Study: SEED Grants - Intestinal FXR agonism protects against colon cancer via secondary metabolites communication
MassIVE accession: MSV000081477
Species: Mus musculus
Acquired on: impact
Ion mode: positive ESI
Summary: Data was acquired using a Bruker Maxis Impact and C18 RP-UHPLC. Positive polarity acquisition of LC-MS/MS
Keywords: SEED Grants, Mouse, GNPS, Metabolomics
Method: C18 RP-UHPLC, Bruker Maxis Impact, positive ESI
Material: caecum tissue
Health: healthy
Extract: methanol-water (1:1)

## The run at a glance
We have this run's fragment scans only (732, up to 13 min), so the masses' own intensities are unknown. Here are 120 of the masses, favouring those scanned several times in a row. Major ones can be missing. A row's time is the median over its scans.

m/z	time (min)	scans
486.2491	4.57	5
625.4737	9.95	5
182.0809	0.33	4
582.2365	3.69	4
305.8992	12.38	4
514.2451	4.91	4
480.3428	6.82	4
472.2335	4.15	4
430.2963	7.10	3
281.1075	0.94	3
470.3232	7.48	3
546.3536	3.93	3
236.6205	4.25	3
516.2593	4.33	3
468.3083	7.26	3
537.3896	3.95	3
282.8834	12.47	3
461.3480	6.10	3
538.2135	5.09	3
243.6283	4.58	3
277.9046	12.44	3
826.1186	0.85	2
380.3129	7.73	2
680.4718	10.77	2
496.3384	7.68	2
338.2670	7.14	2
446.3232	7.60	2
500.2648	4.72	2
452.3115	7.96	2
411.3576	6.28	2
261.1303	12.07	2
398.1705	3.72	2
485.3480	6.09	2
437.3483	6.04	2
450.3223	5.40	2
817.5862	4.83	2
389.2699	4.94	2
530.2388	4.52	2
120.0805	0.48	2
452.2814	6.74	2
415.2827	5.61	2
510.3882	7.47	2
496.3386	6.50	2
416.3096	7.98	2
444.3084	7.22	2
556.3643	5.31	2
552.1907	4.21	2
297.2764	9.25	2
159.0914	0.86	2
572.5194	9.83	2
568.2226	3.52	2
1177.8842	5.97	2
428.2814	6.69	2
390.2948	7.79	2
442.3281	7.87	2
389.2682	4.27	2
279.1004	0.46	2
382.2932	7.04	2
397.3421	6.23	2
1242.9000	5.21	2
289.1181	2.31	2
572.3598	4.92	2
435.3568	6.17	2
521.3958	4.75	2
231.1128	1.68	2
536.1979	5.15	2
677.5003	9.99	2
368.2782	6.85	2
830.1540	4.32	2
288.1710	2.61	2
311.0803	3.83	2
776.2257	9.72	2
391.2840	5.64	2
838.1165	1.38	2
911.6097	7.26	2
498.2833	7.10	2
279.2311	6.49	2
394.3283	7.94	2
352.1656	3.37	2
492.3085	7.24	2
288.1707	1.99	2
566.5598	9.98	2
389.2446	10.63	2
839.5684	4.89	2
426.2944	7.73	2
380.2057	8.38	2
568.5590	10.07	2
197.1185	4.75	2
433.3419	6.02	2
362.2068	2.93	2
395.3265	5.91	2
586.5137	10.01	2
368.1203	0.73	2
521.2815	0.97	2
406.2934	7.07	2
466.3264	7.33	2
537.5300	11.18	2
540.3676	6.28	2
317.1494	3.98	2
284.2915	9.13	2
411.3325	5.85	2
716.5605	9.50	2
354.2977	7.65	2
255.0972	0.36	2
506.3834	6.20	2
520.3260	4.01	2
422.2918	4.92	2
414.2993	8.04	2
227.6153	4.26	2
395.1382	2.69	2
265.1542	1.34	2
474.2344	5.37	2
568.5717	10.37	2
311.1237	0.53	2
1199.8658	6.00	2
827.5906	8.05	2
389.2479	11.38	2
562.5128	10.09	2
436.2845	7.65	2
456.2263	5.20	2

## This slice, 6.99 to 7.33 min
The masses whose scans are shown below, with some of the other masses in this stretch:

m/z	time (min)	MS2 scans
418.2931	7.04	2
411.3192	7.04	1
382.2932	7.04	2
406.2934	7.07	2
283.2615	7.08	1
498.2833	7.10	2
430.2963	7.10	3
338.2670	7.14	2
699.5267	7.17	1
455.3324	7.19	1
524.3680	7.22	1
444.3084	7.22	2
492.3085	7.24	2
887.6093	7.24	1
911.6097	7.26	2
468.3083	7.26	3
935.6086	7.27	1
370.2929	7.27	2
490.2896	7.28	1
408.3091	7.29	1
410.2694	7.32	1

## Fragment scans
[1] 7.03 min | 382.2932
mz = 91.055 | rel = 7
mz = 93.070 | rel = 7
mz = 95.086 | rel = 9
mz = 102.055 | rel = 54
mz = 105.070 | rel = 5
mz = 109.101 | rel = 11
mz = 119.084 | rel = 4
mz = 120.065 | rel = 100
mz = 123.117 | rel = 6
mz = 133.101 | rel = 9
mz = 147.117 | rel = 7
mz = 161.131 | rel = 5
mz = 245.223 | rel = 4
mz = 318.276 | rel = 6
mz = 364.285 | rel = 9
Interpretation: Ion formula C22H40NO4+; adduct and structure open.
Annotated peaks:
- m/z 91.055 C7H7+
- m/z 93.070 C7H9+
- m/z 95.086 C7H11+
- m/z 102.055 C4H8NO2+
- m/z 105.070 C8H9+
- m/z 109.101 C8H13+
- m/z 119.084 C9H11+
- m/z 120.065 C4H10NO3+
- m/z 123.117 C9H15+
- m/z 133.101 C10H13+
- m/z 147.117 C11H15+
- m/z 161.131 C12H17+
- m/z 245.223 C18H29+
- m/z 364.285 C22H38NO3+

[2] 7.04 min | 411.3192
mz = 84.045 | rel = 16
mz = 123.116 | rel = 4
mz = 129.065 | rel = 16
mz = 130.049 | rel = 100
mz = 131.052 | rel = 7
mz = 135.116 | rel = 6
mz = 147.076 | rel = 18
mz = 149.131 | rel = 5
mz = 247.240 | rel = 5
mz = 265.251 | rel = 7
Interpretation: Likely formula C23H42N2O4 ([M+H]+, ion C23H43N2O4+).
Annotated peaks:
- m/z 84.045 C4H6NO+
- m/z 123.116 C9H15+
- m/z 129.065 C5H9N2O2+
- m/z 130.049 C5H8NO3+
- m/z 135.116 C10H15+
- m/z 147.076 C5H11N2O3+
- m/z 149.131 C11H17+
- m/z 265.251 C18H33O+

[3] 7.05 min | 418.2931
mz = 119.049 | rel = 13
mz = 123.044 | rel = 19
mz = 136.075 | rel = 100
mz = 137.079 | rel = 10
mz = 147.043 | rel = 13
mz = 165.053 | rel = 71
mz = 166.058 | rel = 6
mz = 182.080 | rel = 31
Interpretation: Likely formula C25H39NO4 ([M+H]+, ion C25H40NO4+).
Annotated peaks:
- m/z 119.049 C8H7O+
- m/z 123.044 C7H7O2+
- m/z 136.075 C8H10NO+
- m/z 147.043 C9H7O2+
- m/z 165.053 C9H9O3+
- m/z 182.080 C9H12NO3+

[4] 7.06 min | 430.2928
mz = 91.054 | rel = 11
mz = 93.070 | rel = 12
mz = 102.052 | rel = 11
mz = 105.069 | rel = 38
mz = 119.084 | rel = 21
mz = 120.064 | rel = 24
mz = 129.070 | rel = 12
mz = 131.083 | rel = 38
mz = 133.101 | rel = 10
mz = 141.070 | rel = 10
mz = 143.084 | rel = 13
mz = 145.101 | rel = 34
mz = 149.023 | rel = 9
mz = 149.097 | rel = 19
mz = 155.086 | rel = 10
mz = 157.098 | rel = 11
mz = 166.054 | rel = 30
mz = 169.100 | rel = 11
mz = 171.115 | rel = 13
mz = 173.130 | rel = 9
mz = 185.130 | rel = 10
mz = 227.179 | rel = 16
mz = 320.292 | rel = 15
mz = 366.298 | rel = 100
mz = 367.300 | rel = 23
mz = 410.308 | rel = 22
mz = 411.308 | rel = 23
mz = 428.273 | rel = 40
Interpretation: Ion formula C26H40NO4+; adduct and structure open.

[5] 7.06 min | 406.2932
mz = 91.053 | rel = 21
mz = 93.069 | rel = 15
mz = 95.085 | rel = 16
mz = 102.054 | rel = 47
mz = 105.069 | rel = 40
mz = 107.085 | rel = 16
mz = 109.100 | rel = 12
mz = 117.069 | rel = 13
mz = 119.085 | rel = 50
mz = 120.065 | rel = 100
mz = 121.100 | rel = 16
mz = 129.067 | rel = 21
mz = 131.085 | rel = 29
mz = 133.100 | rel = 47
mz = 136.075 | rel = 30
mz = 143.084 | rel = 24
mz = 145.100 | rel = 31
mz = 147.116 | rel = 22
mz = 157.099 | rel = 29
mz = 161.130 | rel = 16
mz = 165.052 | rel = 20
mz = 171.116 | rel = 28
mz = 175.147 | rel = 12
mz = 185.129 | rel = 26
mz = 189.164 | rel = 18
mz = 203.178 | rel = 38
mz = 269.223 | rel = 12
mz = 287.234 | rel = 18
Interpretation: A weak lead: FA 20:4 amide of threonine, C24H39NO4, [M+H]+.
Annotated peaks:
- m/z 91.053 C7H7+
- m/z 93.069 C7H9+
- m/z 95.085 C7H11+
- m/z 102.054 C4H8NO2+
- m/z 105.069 C8H9+
- m/z 107.085 C8H11+
- m/z 109.100 C8H13+
- m/z 117.069 C9H9+
- m/z 119.085 C9H11+
- m/z 120.065 C4H10NO3+
- m/z 121.100 C9H13+
- m/z 131.085 C10H11+
- m/z 133.100 C10H13+
- m/z 136.075 C8H10NO+
- m/z 143.084 C11H11+
- m/z 145.100 C11H13+
- m/z 147.116 C11H15+
- m/z 157.099 C12H13+
- m/z 161.130 C12H17+
- m/z 165.052 C9H9O3+
- m/z 171.116 C13H15+
- m/z 175.147 C13H19+
- m/z 189.164 C14H21+
- m/z 203.178 C15H23+
- m/z 269.223 C20H29+
- m/z 287.234 C20H31O+

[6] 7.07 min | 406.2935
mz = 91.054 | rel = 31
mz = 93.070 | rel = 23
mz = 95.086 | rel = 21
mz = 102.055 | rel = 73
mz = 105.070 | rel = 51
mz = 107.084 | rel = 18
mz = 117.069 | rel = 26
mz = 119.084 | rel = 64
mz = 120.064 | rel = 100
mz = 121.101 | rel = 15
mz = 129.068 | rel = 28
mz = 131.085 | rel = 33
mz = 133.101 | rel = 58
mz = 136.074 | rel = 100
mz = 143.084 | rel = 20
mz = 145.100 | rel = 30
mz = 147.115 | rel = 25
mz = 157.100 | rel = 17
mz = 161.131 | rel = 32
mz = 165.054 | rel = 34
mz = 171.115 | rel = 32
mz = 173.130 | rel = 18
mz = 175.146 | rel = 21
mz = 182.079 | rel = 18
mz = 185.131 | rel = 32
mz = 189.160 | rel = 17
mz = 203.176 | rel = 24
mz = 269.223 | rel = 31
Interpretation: A weak lead: FA 20:4 amide of threonine, C24H39NO4, [M+H]+.
Annotated peaks:
- m/z 91.054 C7H7+
- m/z 93.070 C7H9+
- m/z 95.086 C7H11+
- m/z 102.055 C4H8NO2+
- m/z 105.070 C8H9+
- m/z 107.084 C8H11+
- m/z 117.069 C9H9+
- m/z 119.084 C9H11+
- m/z 120.064 C4H10NO3+
- m/z 121.101 C9H13+
- m/z 129.068 C10H9+
- m/z 131.085 C10H11+
- m/z 133.101 C10H13+
- m/z 136.074 C8H10NO+
- m/z 143.084 C11H11+
- m/z 145.100 C11H13+
- m/z 147.115 C11H15+
- m/z 157.100 C12H13+
- m/z 161.131 C12H17+
- m/z 165.054 C9H9O3+
- m/z 171.115 C13H15+
- m/z 175.146 C13H19+
- m/z 182.079 C9H12NO3+
- m/z 185.131 C14H17+
- m/z 269.223 C20H29+

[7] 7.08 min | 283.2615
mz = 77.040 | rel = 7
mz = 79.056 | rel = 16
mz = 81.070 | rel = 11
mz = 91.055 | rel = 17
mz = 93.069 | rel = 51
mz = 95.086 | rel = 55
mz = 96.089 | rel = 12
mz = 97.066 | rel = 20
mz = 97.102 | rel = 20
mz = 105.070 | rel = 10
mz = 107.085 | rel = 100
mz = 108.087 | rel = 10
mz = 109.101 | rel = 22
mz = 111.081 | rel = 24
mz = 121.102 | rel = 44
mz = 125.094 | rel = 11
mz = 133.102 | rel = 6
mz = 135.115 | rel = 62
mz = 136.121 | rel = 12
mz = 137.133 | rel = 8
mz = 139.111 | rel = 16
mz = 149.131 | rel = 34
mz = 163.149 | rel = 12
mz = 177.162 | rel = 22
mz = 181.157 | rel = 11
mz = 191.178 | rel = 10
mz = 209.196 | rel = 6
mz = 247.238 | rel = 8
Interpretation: Likely formula C18H34O2 ([M+H]+, ion C18H35O2+).
Annotated peaks:
- m/z 77.040 C6H5+
- m/z 81.070 C6H9+
- m/z 91.055 C7H7+
- m/z 93.069 C7H9+
- m/z 95.086 C7H11+
- m/z 97.066 C6H9O+
- m/z 97.102 C7H13+
- m/z 105.070 C8H9+
- m/z 107.085 C8H11+
- m/z 109.101 C8H13+
- m/z 111.081 C7H11O+
- m/z 121.102 C9H13+
- m/z 133.102 C10H13+
- m/z 135.115 C10H15+
- m/z 137.133 C10H17+
- m/z 139.111 C9H15O+
- m/z 149.131 C11H17+
- m/z 181.157 C12H21O+

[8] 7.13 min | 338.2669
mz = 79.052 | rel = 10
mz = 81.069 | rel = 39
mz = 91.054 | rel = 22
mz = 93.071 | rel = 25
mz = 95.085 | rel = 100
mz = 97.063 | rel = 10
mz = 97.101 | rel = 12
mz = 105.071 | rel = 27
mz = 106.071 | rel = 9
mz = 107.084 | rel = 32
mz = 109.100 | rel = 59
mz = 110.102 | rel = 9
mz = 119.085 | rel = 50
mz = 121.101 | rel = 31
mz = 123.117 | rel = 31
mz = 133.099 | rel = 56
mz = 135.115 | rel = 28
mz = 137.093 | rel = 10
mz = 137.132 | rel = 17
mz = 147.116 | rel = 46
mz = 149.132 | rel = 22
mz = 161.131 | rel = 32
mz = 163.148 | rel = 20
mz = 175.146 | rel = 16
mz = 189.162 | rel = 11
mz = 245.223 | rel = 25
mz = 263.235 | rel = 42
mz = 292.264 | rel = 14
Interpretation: FA 18:2 amide of glycine, C20H35NO3, [M+H]+ (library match). Double-bond position and branching are not determined.
Annotated peaks:
- m/z 79.052 C6H7+
- m/z 81.069 C6H9+
- m/z 91.054 C7H7+
- m/z 93.071 C7H9+
- m/z 95.085 C7H11+
- m/z 97.063 C6H9O+
- m/z 97.101 C7H13+
- m/z 105.071 C8H9+
- m/z 107.084 C8H11+
- m/z 109.100 C8H13+
- m/z 119.085 C9H11+
- m/z 121.101 C9H13+
- m/z 123.117 C9H15+
- m/z 133.099 C10H13+
- m/z 135.115 C10H15+
- m/z 137.132 C10H17+
- m/z 147.116 C11H15+
- m/z 149.132 C11H17+
- m/z 161.131 C12H17+
- m/z 163.148 C12H19+
- m/z 175.146 C13H19+
- m/z 189.162 C14H21+
- m/z 245.223 C18H29+
- m/z 263.235 C18H31O+
- m/z 292.264 C19H34NO+

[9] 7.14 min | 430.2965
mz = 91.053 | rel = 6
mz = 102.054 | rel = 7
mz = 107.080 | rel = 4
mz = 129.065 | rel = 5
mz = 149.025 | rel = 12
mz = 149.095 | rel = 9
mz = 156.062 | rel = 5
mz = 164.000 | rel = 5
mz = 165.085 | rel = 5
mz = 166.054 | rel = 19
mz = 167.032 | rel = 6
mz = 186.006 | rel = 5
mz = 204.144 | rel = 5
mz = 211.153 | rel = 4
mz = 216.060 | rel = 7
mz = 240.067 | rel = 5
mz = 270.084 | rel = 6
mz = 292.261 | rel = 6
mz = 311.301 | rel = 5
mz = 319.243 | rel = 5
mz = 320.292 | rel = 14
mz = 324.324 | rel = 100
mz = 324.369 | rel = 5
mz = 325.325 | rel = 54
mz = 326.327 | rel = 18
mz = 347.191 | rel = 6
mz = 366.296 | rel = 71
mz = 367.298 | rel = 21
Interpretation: Likely formula C23H43NO4S ([M+H]+, ion C23H44NO4S+). Class: Carboxylic acids and derivatives. A better scan would help confirm this.
Annotated peaks:
- m/z 91.053 C7H7+
- m/z 102.054 C4H8NO2+
- m/z 149.095 C10H13O+
- m/z 164.000 C4H6NO4S+
- m/z 166.054 C5H12NO3S+
- m/z 167.032 C8H7O4+
- m/z 211.153 C13H23S+
- m/z 292.261 C19H34NO+
- m/z 319.243 C21H35S+
- m/z 320.292 C21H38NO+
- m/z 324.324 C21H42NO+
- m/z 366.296 C22H40NO3+

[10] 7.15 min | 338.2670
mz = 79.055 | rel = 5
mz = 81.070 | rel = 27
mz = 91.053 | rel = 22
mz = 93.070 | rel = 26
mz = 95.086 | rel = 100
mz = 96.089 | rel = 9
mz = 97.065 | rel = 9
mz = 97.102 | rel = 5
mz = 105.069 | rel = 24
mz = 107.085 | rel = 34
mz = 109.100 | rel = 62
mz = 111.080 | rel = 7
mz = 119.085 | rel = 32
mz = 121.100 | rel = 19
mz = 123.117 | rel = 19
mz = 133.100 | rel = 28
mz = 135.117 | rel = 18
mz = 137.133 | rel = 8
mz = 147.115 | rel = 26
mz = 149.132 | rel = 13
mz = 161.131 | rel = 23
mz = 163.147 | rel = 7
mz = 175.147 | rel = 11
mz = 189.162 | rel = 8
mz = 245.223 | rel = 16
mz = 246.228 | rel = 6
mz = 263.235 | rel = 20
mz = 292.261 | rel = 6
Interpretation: Ion formula C20H36NO3+; adduct and structure open. A better scan would help confirm this.
Annotated peaks:
- m/z 79.055 C6H7+
- m/z 81.070 C6H9+
- m/z 91.053 C7H7+
- m/z 93.070 C7H9+
- m/z 95.086 C7H11+
- m/z 97.065 C6H9O+
- m/z 97.102 C7H13+
- m/z 105.069 C8H9+
- m/z 107.085 C8H11+
- m/z 109.100 C8H13+
- m/z 111.080 C7H11O+
- m/z 119.085 C9H11+
- m/z 121.100 C9H13+
- m/z 123.117 C9H15+
- m/z 133.100 C10H13+
- m/z 135.117 C10H15+
- m/z 137.133 C10H17+
- m/z 147.115 C11H15+
- m/z 149.132 C11H17+
- m/z 161.131 C12H17+
- m/z 163.147 C12H19+
- m/z 175.147 C13H19+
- m/z 189.162 C14H21+
- m/z 245.223 C18H29+
- m/z 263.235 C18H31O+
- m/z 292.261 C19H34NO+

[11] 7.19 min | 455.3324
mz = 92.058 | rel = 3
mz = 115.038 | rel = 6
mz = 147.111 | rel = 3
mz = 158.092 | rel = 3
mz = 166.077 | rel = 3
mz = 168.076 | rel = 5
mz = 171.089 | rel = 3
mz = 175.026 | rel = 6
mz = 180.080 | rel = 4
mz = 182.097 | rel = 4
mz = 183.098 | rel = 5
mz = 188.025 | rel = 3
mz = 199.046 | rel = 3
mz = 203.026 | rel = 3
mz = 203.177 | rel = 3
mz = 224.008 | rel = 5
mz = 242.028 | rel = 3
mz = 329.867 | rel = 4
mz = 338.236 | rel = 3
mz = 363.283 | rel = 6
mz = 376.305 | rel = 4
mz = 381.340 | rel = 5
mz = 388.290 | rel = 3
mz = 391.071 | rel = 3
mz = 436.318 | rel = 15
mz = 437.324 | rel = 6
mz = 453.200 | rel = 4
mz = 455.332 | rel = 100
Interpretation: Ion formula probably C24H48NaO6+. A better scan would help confirm this.

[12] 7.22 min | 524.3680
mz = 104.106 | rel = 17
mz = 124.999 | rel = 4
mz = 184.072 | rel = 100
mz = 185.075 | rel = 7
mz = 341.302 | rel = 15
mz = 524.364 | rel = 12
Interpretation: [M+H]+ of LPC 18:0, C26H54NO7P (rule-based lipid annotation).
Annotated peaks:
- m/z 104.106 C5H14NO+
- m/z 124.999 C2H6O4P+
- m/z 184.072 C5H15NO4P+
- m/z 341.302 C21H41O3+
- m/z 524.364 C26H55NO7P+ precursor

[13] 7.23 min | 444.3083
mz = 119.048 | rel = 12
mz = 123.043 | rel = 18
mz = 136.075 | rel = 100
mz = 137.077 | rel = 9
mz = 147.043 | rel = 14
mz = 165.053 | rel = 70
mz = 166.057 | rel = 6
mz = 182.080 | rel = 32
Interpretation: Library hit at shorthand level: FA 18:2 amide of tyrosine | C27H41NO4 | [M+H]+. The chain is known only by its carbons and double bonds.
Annotated peaks:
- m/z 119.048 C8H7O+
- m/z 123.043 C7H7O2+
- m/z 136.075 C8H10NO+
- m/z 147.043 C9H7O2+
- m/z 165.053 C9H9O3+
- m/z 182.080 C9H12NO3+

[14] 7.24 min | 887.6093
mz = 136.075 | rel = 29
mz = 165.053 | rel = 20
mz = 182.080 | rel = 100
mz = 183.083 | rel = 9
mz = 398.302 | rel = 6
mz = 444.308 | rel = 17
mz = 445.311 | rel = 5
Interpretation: Comes out with scan 13, and the two masses fit one molecule, C27H41NO4, as [M+H]+ there and [2M+H]+ here. That would make the ion C54H83N2O8+.
Annotated peaks:
- m/z 136.075 C8H10NO+
- m/z 165.053 C9H9O3+
- m/z 182.080 C9H12NO3+
- m/z 398.302 C26H40NO2+
- m/z 444.308 C27H42NO4+

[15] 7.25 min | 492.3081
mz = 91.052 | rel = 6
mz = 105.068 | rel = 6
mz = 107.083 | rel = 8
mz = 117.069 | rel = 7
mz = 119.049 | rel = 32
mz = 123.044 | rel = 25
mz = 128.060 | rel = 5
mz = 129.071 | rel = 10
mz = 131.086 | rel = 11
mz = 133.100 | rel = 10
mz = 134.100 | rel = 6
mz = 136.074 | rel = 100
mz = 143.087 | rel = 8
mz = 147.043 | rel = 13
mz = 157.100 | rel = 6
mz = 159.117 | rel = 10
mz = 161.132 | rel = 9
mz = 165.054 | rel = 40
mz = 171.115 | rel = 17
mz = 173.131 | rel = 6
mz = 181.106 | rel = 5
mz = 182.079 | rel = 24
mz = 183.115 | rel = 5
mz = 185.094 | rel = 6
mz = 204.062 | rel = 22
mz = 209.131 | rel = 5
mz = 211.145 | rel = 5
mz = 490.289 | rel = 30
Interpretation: C31H41NO4, [M+H]+: FA 22:6 amide of tyrosine or an isomer (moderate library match). The chain is known only by its carbons and double bonds.
Annotated peaks:
- m/z 91.052 C7H7+
- m/z 105.068 C8H9+
- m/z 117.069 C9H9+
- m/z 119.049 C8H7O+
- m/z 123.044 C7H7O2+
- m/z 129.071 C10H9+
- m/z 131.086 C10H11+
- m/z 133.100 C10H13+
- m/z 136.074 C8H10NO+
- m/z 143.087 C11H11+
- m/z 147.043 C9H7O2+
- m/z 157.100 C12H13+
- m/z 159.117 C12H15+
- m/z 161.132 C12H17+
- m/z 165.054 C9H9O3+
- m/z 171.115 C13H15+
- m/z 173.131 C13H17+
- m/z 182.079 C9H12NO3+
- m/z 183.115 C14H15+
- m/z 209.131 C16H17+
- m/z 211.145 C16H19+

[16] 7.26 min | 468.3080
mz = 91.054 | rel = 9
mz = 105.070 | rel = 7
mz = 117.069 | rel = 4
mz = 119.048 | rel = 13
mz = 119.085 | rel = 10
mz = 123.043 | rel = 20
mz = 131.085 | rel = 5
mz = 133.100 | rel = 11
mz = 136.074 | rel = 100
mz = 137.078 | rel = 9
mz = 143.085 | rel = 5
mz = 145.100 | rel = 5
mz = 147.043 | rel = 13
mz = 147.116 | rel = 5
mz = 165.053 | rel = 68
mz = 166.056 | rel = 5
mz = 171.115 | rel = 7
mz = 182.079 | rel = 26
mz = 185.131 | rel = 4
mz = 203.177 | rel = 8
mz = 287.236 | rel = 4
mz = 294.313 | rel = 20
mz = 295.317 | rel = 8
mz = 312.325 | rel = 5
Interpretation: C29H41NO4, seen as [M+H]+: FA 20:4 amide of tyrosine.
Annotated peaks:
- m/z 91.054 C7H7+
- m/z 105.070 C8H9+
- m/z 117.069 C9H9+
- m/z 119.048 C8H7O+
- m/z 119.085 C9H11+
- m/z 123.043 C7H7O2+
- m/z 131.085 C10H11+
- m/z 133.100 C10H13+
- m/z 136.074 C8H10NO+
- m/z 143.085 C11H11+
- m/z 145.100 C11H13+
- m/z 147.043 C9H7O2+
- m/z 147.116 C11H15+
- m/z 165.053 C9H9O3+
- m/z 171.115 C13H15+
- m/z 182.079 C9H12NO3+
- m/z 185.131 C14H17+
- m/z 203.177 C15H23+
- m/z 287.236 C20H31O+

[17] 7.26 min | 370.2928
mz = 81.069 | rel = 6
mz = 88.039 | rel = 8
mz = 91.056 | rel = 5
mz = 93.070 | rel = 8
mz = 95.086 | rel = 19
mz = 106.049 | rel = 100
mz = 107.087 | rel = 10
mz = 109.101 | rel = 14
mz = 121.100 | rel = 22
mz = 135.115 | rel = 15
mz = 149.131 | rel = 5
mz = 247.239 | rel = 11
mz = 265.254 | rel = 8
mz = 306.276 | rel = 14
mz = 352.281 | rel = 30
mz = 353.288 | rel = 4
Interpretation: Ion formula C21H40NO4+; adduct and structure open.
Annotated peaks:
- m/z 81.069 C6H9+
- m/z 88.039 C3H6NO2+
- m/z 91.056 C7H7+
- m/z 93.070 C7H9+
- m/z 95.086 C7H11+
- m/z 106.049 C3H8NO3+
- m/z 109.101 C8H13+
- m/z 121.100 C9H13+
- m/z 135.115 C10H15+
- m/z 149.131 C11H17+
- m/z 247.239 C18H31+
- m/z 265.254 C18H33O+
- m/z 306.276 C20H36NO+
- m/z 352.281 C21H38NO3+

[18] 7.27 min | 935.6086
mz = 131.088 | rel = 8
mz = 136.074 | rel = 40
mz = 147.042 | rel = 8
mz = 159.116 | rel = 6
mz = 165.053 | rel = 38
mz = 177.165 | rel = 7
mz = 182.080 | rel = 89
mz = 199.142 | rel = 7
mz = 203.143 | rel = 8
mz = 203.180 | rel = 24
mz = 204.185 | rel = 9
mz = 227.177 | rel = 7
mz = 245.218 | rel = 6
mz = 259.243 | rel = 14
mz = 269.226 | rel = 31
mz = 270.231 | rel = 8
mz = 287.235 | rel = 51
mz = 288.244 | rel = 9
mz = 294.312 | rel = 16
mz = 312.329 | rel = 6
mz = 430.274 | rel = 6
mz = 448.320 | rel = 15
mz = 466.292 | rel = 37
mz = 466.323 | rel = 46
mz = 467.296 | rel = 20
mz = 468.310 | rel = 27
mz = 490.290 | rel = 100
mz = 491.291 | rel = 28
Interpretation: Appears at about the same time as scan 16, and the two masses fit one molecule, C29H41NO4, as [M+H]+ there and [2M+H]+ here. A weak lead: FA 20:4 amide of tyrosine, C29H41NO4, [2M+H]+. Another ion of the same compound would help confirm this.
Annotated peaks:
- m/z 136.074 C8H10NO+
- m/z 147.042 C9H7O2+
- m/z 159.116 C12H15+
- m/z 165.053 C9H9O3+
- m/z 177.165 C13H21+
- m/z 182.080 C9H12NO3+
- m/z 199.142 C10H19N2O2+
- m/z 203.143 C14H19O+
- m/z 203.180 C15H23+
- m/z 259.243 C19H31+
- m/z 269.226 C20H29+
- m/z 294.312 C20H40N+
- m/z 448.320 C30H42NO2+
- m/z 466.292 C29H40NO4+
- m/z 468.310 C29H42NO4+
- m/z 490.290 C31H40NO4+

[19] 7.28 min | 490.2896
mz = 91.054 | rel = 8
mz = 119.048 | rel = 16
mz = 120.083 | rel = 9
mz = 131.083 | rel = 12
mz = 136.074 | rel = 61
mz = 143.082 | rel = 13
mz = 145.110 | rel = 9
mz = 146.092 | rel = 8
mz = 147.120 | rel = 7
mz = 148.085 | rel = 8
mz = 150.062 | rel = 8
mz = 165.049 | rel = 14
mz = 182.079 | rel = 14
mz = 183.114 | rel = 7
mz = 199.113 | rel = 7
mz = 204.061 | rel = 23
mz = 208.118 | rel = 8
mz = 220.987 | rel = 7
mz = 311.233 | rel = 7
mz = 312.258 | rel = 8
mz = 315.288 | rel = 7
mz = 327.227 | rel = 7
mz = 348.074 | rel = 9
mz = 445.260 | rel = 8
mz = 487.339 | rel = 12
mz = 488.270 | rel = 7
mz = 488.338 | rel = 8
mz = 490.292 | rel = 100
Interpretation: Appears at about the same time as scan 16, and the two masses fit one molecule, C29H41NO4, as [M+H]+ there and [M+Na]+ here. A weak lead: FA 20:4 amide of tyrosine, C29H41NO4, [M+Na]+. Another ion of the same compound would help confirm this.
Annotated peaks:
- m/z 91.054 C7H7+
- m/z 199.113 C14H15O+
- m/z 204.061 C9H11NNaO3+
- m/z 490.292 C29H41NNaO4+ precursor

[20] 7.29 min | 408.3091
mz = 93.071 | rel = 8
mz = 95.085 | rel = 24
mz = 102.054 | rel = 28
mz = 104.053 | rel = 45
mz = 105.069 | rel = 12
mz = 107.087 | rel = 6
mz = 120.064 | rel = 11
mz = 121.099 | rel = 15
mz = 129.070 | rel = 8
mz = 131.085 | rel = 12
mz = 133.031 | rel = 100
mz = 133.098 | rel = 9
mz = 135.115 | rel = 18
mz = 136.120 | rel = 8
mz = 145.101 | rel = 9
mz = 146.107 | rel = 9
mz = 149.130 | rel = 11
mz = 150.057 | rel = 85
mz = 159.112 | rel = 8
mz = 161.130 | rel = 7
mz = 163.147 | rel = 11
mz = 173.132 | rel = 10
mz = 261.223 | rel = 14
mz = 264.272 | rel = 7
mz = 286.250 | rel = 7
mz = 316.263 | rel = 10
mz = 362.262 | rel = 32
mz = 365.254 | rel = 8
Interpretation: Ion formula probably C24H42NO4+. Some main peaks are unassigned, so the spectrum may be mixed.

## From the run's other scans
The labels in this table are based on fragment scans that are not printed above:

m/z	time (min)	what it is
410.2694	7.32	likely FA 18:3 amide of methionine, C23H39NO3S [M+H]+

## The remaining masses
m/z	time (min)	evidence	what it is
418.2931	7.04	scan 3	probably C25H39NO4 [M+H]+
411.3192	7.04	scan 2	probably C23H42N2O4 [M+H]+
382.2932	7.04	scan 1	C22H40NO4+
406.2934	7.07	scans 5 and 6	tentatively FA 20:4 amide of threonine, C24H39NO4 [M+H]+
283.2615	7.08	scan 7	probably C18H34O2 [M+H]+
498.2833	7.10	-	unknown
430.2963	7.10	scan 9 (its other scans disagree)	probably C23H43NO4S [M+H]+
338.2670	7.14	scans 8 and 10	putatively FA 18:2 amide of glycine, C20H35NO3 [M+H]+
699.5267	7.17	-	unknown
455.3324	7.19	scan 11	tentatively C24H48NaO6+
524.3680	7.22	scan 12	LPC 18:0, C26H54NO7P [M+H]+
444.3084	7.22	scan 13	putatively FA 18:2 amide of tyrosine, C27H41NO4 [M+H]+
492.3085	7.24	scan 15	tentatively FA 22:6 amide of tyrosine or an isomer, C31H41NO4 [M+H]+
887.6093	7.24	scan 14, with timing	probably [2M+H]+ of the molecule that gives 444.3084 (putatively FA 18:2 amide of tyrosine)
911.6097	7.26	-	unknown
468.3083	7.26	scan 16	putatively FA 20:4 amide of tyrosine, C29H41NO4 [M+H]+
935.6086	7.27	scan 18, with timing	probably [2M+H]+ of the molecule that gives 468.3083 (putatively FA 20:4 amide of tyrosine)
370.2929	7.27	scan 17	C21H40NO4+
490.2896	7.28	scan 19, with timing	probably [M+Na]+ of the molecule that gives 468.3083 (putatively FA 20:4 amide of tyrosine)
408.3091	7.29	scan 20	tentatively C24H42NO4+ (the spectrum may be mixed)

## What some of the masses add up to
- At 7.22 min, 2 masses probably come from one molecule, putatively FA 18:2 amide of tyrosine (C27H41NO4): 444.3084 [M+H]+ and 887.6093 [2M+H]+.
- At 7.26 min, 3 masses probably come from one molecule, putatively FA 20:4 amide of tyrosine (C29H41NO4): 468.3083 [M+H]+, 490.2896 [M+Na]+ and 935.6086 [2M+H]+.